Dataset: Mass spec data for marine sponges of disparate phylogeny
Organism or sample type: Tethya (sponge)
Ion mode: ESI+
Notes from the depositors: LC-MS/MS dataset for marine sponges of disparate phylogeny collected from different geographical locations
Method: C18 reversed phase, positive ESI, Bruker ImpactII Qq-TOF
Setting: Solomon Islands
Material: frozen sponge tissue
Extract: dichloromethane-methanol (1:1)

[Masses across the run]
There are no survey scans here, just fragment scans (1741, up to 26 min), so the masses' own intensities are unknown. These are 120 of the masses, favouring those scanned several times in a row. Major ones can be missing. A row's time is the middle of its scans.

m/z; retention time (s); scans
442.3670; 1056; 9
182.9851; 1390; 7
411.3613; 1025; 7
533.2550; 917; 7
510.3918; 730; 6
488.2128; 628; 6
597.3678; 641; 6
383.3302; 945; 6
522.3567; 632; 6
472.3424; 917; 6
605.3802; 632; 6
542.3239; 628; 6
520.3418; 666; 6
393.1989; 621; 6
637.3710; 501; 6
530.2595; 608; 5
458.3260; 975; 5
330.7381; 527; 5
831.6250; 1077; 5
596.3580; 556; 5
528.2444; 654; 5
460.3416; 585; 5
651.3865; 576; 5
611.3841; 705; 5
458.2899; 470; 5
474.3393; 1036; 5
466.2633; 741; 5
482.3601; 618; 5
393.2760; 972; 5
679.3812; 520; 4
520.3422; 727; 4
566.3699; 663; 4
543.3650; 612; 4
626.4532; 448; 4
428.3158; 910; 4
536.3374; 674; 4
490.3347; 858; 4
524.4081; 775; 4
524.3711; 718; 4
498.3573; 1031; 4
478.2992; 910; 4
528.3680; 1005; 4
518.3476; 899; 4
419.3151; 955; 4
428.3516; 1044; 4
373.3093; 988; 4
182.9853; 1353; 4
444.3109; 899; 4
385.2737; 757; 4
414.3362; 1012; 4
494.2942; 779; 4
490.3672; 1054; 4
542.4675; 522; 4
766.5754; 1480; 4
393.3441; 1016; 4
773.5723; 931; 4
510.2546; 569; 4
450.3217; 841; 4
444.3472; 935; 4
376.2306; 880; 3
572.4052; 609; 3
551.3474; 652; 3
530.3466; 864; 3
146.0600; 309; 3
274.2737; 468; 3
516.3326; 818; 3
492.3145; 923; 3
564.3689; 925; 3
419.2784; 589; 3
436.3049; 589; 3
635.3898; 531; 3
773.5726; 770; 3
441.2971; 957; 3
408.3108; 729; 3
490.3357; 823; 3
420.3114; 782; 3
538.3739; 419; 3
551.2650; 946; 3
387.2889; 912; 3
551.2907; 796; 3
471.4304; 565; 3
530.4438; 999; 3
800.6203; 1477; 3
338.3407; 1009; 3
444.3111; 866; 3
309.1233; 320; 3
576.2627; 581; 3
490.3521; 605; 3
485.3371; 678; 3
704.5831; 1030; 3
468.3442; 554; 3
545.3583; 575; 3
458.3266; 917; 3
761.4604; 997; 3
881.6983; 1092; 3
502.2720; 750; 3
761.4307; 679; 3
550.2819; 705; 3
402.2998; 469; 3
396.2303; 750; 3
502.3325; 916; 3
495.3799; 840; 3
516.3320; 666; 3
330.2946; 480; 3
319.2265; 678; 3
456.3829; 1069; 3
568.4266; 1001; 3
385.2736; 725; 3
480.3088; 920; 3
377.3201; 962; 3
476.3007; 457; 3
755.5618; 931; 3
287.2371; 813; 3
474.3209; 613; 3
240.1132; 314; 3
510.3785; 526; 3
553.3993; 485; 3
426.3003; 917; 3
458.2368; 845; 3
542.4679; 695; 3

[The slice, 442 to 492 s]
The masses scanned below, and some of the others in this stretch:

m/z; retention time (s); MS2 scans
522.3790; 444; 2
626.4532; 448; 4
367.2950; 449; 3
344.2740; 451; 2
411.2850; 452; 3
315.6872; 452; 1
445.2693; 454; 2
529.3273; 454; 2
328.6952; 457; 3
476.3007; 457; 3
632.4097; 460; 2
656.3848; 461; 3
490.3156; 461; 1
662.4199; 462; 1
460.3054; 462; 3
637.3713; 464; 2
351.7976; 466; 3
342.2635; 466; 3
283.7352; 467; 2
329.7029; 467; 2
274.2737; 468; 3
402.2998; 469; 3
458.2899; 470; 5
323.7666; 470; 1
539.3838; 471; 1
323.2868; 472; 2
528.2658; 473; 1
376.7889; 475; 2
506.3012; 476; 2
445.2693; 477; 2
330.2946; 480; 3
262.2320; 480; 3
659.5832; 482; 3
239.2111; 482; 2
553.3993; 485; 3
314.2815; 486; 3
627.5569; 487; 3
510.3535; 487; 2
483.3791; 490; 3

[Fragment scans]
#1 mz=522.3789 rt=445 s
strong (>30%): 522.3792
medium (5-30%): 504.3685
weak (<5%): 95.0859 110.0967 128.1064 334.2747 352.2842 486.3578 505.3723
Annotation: C30H52NO6+; most likely C30H51NO6 as [M+H]+. No structure assigned.
Fragment ions:
  95.0859 C7H11+
  110.0967 C7H12N+
  128.1064 C7H14NO+
  334.2747 C21H36NO2+ (C9H16O4 lost)
  352.2842 C21H38NO3+ (C9H14O3 lost)
  486.3578 C30H48NO4+ (2 H2O lost)
  504.3685 C30H50NO5+ (H2O lost)
  522.3792 C30H52NO6+ precursor

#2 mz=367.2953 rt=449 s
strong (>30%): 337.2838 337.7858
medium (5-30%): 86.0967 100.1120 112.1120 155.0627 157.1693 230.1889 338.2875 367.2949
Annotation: Losses from the precursor: CH2O to 337.2838. By mass alone: 157.1693 C9H21N2+, 112.1120 C7H14N+, 100.1120 C6H14N+, 86.0967 C5H12N+. Often a marker: 86.0967 (leucine or isoleucine immonium); isomers are possible.

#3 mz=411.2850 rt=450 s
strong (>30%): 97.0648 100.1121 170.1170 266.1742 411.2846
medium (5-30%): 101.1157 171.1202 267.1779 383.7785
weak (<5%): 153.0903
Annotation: Tentative composition C22H39N2O5+.
Fragment ions:
  97.0648 C6H9O+
  100.1121 C6H14N+
  170.1170 C9H16NO2+
  266.1742 C15H24NO3+ (C7H15NO2 lost)
  411.2846 C22H39N2O5+ precursor

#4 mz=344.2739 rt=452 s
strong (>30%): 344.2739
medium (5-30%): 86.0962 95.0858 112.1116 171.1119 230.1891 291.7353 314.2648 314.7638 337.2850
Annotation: Losses from the precursor: CH2O to 314.2648. By mass alone: 112.1116 C7H14N+, 95.0858 C7H11+, 86.0962 C5H12N+. Often a marker: 86.0962 (leucine or isoleucine immonium); isomers are possible.

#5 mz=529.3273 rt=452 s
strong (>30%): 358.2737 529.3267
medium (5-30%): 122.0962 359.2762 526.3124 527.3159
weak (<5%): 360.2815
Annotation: C30H45N2O6+; most likely C30H44N2O6 as [M+H]+. No structure assigned. This scan alone may not settle the call.
Fragment ions:
  122.0962 C8H12N+
  358.2737 C23H36NO2+ (C7H9NO4 lost)
  529.3267 C30H45N2O6+ precursor

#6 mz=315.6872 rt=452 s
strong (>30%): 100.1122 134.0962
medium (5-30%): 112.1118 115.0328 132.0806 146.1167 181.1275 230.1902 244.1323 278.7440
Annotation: By mass alone: 112.1118 C7H14N+, 100.1122 C6H14N+.

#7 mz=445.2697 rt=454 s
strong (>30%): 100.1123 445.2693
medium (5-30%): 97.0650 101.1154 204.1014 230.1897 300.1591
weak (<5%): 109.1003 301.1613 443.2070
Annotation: Tentative composition C28H38NaO3+. This ion alone may not settle the call. Some main peaks are unassigned, so the spectrum may be mixed.

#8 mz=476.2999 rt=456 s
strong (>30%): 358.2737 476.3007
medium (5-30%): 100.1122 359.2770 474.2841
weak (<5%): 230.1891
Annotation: C27H42NO6+; most likely C27H41NO6 as [M+H]+. No structure assigned.
Fragment ions:
  100.1122 C6H14N+
  230.1891 C16H24N+
  358.2737 C23H36NO2+ (C4H6O4 lost)
  476.3007 C27H42NO6+ precursor

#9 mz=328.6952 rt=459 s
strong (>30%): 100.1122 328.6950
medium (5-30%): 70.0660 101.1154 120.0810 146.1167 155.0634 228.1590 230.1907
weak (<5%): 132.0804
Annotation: By mass alone: 120.0810 C8H10N+, 100.1122 C6H14N+, 70.0660 C4H8N+.

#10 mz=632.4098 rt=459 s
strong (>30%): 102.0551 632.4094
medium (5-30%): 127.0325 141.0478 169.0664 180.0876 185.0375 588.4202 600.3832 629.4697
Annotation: Losses from the precursor: CH4O to 600.3832, CO2 to 588.4202. By mass alone: 102.0551 C4H8NO2+.

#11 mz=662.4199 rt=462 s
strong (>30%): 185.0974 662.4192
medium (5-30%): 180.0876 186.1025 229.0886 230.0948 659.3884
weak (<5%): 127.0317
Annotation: Ranked ion formulas (unconfirmed): C35H62NNaO7P+, score 0.09.

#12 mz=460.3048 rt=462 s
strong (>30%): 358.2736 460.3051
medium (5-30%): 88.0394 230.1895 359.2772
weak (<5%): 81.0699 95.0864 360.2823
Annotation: Ranked ion formulas (unconfirmed): C27H42NO5+, score 0.73. If right, neutral C27H41NO5, [M+H]+. Assuming C27H42NO5+: assigned product ions: 358.2736 C23H36NO2+, 230.1895 C16H24N+, 88.0394 C3H6NO2+.

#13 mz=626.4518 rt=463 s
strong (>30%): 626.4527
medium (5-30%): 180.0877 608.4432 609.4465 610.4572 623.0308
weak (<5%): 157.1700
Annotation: C37H60N3O5+; most likely C37H59N3O5 as [M+H]+. No structure assigned.
Chance of each structure for C37H59N3O5 [M+H]+:
  CCCCCC1C=CC(CCCCCC(C(=O)O)C(O)CCC2(O)CC(CC3=CCNC(N)=C3)CC2Cc2ccc[nH]2)C(O)C1 (38%)
  CCCCCC1C=CC(CCCCCC(C(=O)O)C(O)C2C=CC3C(Cc4ccnc(N)c4)C(CNCC)CC3(O)C2)C(O)C1 (7%)
  something else (55%)
Fragment ions:
  157.1700 C9H21N2+
  180.0877 C6H14NO5+
  608.4432 C37H58N3O4+ (H2O lost)
  626.4527 C37H60N3O5+ precursor

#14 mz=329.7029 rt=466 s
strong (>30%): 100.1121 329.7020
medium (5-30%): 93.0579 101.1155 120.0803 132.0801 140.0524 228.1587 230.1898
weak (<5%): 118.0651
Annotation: By mass alone: 120.0803 C8H10N+, 100.1121 C6H14N+.

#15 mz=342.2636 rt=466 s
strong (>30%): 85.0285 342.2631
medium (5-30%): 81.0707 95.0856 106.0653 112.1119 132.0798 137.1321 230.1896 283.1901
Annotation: The ion is C19H36NO4+. Likely class: Fatty Acyls.
Fragment ions:
  81.0707 C6H9+
  85.0285 C4H5O2+
  95.0856 C7H11+
  106.0653 C7H8N+
  112.1119 C7H14N+
  132.0798 C9H10N+
  230.1896 C16H24N+
  283.1901 C16H27O4+ (C3H9N lost)
  342.2631 C19H36NO4+ precursor

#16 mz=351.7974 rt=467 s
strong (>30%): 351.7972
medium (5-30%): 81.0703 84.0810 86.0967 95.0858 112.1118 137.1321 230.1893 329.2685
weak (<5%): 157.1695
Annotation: By mass alone: 112.1118 C7H14N+, 95.0858 C7H11+, 86.0967 C5H12N+, 84.0810 C5H10N+, 81.0703 C6H9+. Often a marker: 86.0967 (leucine or isoleucine immonium), 84.0810 (lysine or pipecolate immonium); isomers are possible.

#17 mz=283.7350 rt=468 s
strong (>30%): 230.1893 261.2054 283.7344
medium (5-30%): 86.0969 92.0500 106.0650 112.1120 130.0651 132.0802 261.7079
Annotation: No annotation.

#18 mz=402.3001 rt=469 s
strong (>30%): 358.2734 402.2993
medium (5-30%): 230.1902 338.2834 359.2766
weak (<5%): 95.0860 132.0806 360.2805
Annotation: Ranked ion formulas (unconfirmed): C25H40NO3+, score 0.73. If right, neutral C25H39NO3, [M+H]+. Assuming C25H40NO3+: fragment formulas: 358.2734 C23H36NO2+, 338.2834 C24H36N+, 230.1902 C16H24N+.

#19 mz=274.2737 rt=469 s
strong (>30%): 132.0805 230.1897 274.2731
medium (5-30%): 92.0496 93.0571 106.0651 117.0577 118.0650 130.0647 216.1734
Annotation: Tentative composition C16H36NO2+. This scan alone may not settle the call.

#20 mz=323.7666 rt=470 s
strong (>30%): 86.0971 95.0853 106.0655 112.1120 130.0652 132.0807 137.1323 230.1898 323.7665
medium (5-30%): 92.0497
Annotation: By mass alone: 112.1120 C7H14N+, 106.0655 C7H8N+, 95.0853 C7H11+, 92.0497 C6H6N+, 86.0971 C5H12N+. Often a marker: 86.0971 (leucine or isoleucine immonium); isomers are possible.

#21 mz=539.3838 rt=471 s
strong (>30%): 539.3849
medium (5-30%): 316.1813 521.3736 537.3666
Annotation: Tentative composition C33H51N2O4+. This scan alone may not settle the call.

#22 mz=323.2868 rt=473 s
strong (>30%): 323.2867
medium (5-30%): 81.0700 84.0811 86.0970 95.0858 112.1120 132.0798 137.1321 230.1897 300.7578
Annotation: By mass alone: 112.1120 C7H14N+, 95.0858 C7H11+, 86.0970 C5H12N+, 84.0811 C5H10N+, 81.0700 C6H9+. Often a marker: 86.0970 (leucine or isoleucine immonium), 84.0811 (lysine or pipecolate immonium); isomers are possible.

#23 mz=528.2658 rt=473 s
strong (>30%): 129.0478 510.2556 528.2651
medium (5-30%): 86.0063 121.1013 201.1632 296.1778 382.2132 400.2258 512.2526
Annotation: Losses from the precursor: H2O to 510.2556.

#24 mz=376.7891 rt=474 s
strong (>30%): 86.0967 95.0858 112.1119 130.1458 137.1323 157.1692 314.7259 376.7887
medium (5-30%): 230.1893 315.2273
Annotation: By mass alone: 157.1692 C9H21N2+, 112.1119 C7H14N+, 95.0858 C7H11+, 86.0967 C5H12N+. Often a marker: 86.0967 (leucine or isoleucine immonium); isomers are possible.

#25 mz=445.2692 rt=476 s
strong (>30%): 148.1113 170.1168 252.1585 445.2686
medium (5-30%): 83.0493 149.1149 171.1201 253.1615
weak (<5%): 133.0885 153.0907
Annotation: Tentative composition C25H37N2O5+.
Fragment ions:
  83.0493 C5H7O+
  148.1113 C10H14N+
  170.1168 C9H16NO2+
  252.1585 C14H22NO3+ (C11H15NO2 lost)
  445.2686 C25H37N2O5+ precursor

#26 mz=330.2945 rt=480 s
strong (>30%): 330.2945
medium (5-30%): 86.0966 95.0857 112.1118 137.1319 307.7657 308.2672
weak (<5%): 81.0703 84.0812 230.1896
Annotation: By mass alone: 112.1118 C7H14N+, 95.0857 C7H11+, 86.0966 C5H12N+, 84.0812 C5H10N+, 81.0703 C6H9+. Often a marker: 86.0966 (leucine or isoleucine immonium), 84.0812 (lysine or pipecolate immonium); isomers are possible.

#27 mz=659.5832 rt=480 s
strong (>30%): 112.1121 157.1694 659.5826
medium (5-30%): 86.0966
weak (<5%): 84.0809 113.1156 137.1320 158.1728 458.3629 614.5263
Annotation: By mass alone: 157.1694 C9H21N2+, 112.1121 C7H14N+, 86.0966 C5H12N+, 84.0809 C5H10N+. Often a marker: 86.0966 (leucine or isoleucine immonium); isomers are possible.

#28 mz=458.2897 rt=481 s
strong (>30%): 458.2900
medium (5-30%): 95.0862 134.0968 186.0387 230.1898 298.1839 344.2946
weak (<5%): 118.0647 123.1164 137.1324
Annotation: Tentative composition C27H40NO5+.
Chance of each structure for C27H39NO5 [M+H]+:
  CC(C)(C)OC(=O)CC(CCCC1CCCCC1)C(=O)N1C(=O)OCC1Cc1ccccc1 (12%)
  something else (88%)
Fragment ions:
  95.0862 C7H11+
  118.0647 C8H8N+
  134.0968 C9H12N+
  186.0387 C7H8NO5+
  230.1898 C16H24N+
  344.2946 C23H38NO+ (C4H2O4 lost)
  458.2900 C27H40NO5+ precursor

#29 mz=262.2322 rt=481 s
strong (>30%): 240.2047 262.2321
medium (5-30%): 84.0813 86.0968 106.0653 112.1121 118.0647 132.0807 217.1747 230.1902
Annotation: Losses from the precursor: C2H7N to 217.1747. By mass alone: 86.0968 C5H12N+. Often a marker: 86.0968 (leucine or isoleucine immonium); isomers are possible.

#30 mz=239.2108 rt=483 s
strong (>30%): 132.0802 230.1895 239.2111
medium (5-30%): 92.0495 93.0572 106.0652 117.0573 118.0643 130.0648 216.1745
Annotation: Unassigned.

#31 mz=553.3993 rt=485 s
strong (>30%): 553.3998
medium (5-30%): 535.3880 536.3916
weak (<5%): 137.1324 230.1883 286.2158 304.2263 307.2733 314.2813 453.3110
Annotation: Tentative composition C34H53N2O4+.
Fragment ions:
  230.1883 C16H24N+
  286.2158 C19H28NO+
  304.2263 C19H30NO2+
  307.2733 C19H35N2O+
  535.3880 C34H51N2O3+ (H2O lost)
  553.3998 C34H53N2O4+ precursor

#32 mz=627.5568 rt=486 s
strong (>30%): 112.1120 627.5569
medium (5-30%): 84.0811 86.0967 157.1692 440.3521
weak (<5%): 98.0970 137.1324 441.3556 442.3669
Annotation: Ranked ion formulas (unconfirmed): C39H71N4O2+, score 0.19. By mass alone: 157.1692 C9H21N2+, 112.1120 C7H14N+, 98.0970 C6H12N+, 86.0967 C5H12N+, 84.0811 C5H10N+. Often a marker: 86.0967 (leucine or isoleucine immonium), 84.0811 (lysine or pipecolate immonium); isomers are possible.

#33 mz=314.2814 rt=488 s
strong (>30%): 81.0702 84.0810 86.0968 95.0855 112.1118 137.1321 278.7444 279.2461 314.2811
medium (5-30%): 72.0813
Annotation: By mass alone: 112.1118 C7H14N+, 95.0855 C7H11+, 86.0968 C5H12N+, 84.0810 C5H10N+, 81.0702 C6H9+, 72.0813 C4H10N+. Often a marker: 86.0968 (leucine or isoleucine immonium), 84.0810 (lysine or pipecolate immonium); isomers are possible.

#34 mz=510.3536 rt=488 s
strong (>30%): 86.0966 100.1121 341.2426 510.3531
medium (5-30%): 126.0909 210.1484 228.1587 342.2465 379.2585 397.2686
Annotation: Ranked ion formulas (unconfirmed): C27H48N3O6+, score 0.14. By mass alone: 100.1121 C6H14N+, 86.0966 C5H12N+. Often a marker: 86.0966 (leucine or isoleucine immonium); isomers are possible.

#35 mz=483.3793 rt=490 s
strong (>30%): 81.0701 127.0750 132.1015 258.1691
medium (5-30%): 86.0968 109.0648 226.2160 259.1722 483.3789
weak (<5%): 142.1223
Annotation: Tentative composition C27H51N2O5+.
Fragment ions:
  81.0701 C6H9+
  86.0968 C5H12N+
  109.0648 C7H9O+
  127.0750 C7H11O2+
  132.1015 C6H14NO2+
  142.1223 C8H16NO+
  226.2160 C14H28NO+
  258.1691 C13H24NO4+
  483.3789 C27H51N2O5+ precursor

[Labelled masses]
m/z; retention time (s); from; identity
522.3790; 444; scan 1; probably C30H51NO6 [M+H]+
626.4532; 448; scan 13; probably C37H59N3O5 [M+H]+
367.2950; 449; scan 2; unassigned
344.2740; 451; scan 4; unassigned
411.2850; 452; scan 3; tentatively C22H39N2O5+
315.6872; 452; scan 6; unassigned
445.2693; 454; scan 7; tentatively C28H38NaO3+ (the spectrum may be mixed)
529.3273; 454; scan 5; probably C30H44N2O6 [M+H]+
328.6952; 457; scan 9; unassigned
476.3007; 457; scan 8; probably C27H41NO6 [M+H]+
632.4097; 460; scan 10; unassigned
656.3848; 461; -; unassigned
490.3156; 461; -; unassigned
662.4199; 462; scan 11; unassigned
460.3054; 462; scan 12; unassigned
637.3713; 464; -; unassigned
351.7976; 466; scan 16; unassigned
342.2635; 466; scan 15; C19H36NO4+
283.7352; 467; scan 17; unassigned
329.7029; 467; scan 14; unassigned
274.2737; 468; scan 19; tentatively C16H36NO2+
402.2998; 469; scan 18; unassigned
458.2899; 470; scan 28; tentatively C27H40NO5+
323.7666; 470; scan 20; unassigned
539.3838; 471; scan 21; tentatively C33H51N2O4+
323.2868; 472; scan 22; unassigned
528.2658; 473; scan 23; unassigned
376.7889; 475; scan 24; unassigned
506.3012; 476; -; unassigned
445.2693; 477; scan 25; tentatively C25H37N2O5+
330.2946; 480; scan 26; unassigned
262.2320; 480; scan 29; unassigned
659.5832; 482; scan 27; unassigned
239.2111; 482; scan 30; unassigned
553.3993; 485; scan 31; tentatively C34H53N2O4+
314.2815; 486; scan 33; unassigned
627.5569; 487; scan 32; unassigned
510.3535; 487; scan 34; unassigned
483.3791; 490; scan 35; tentatively C27H51N2O5+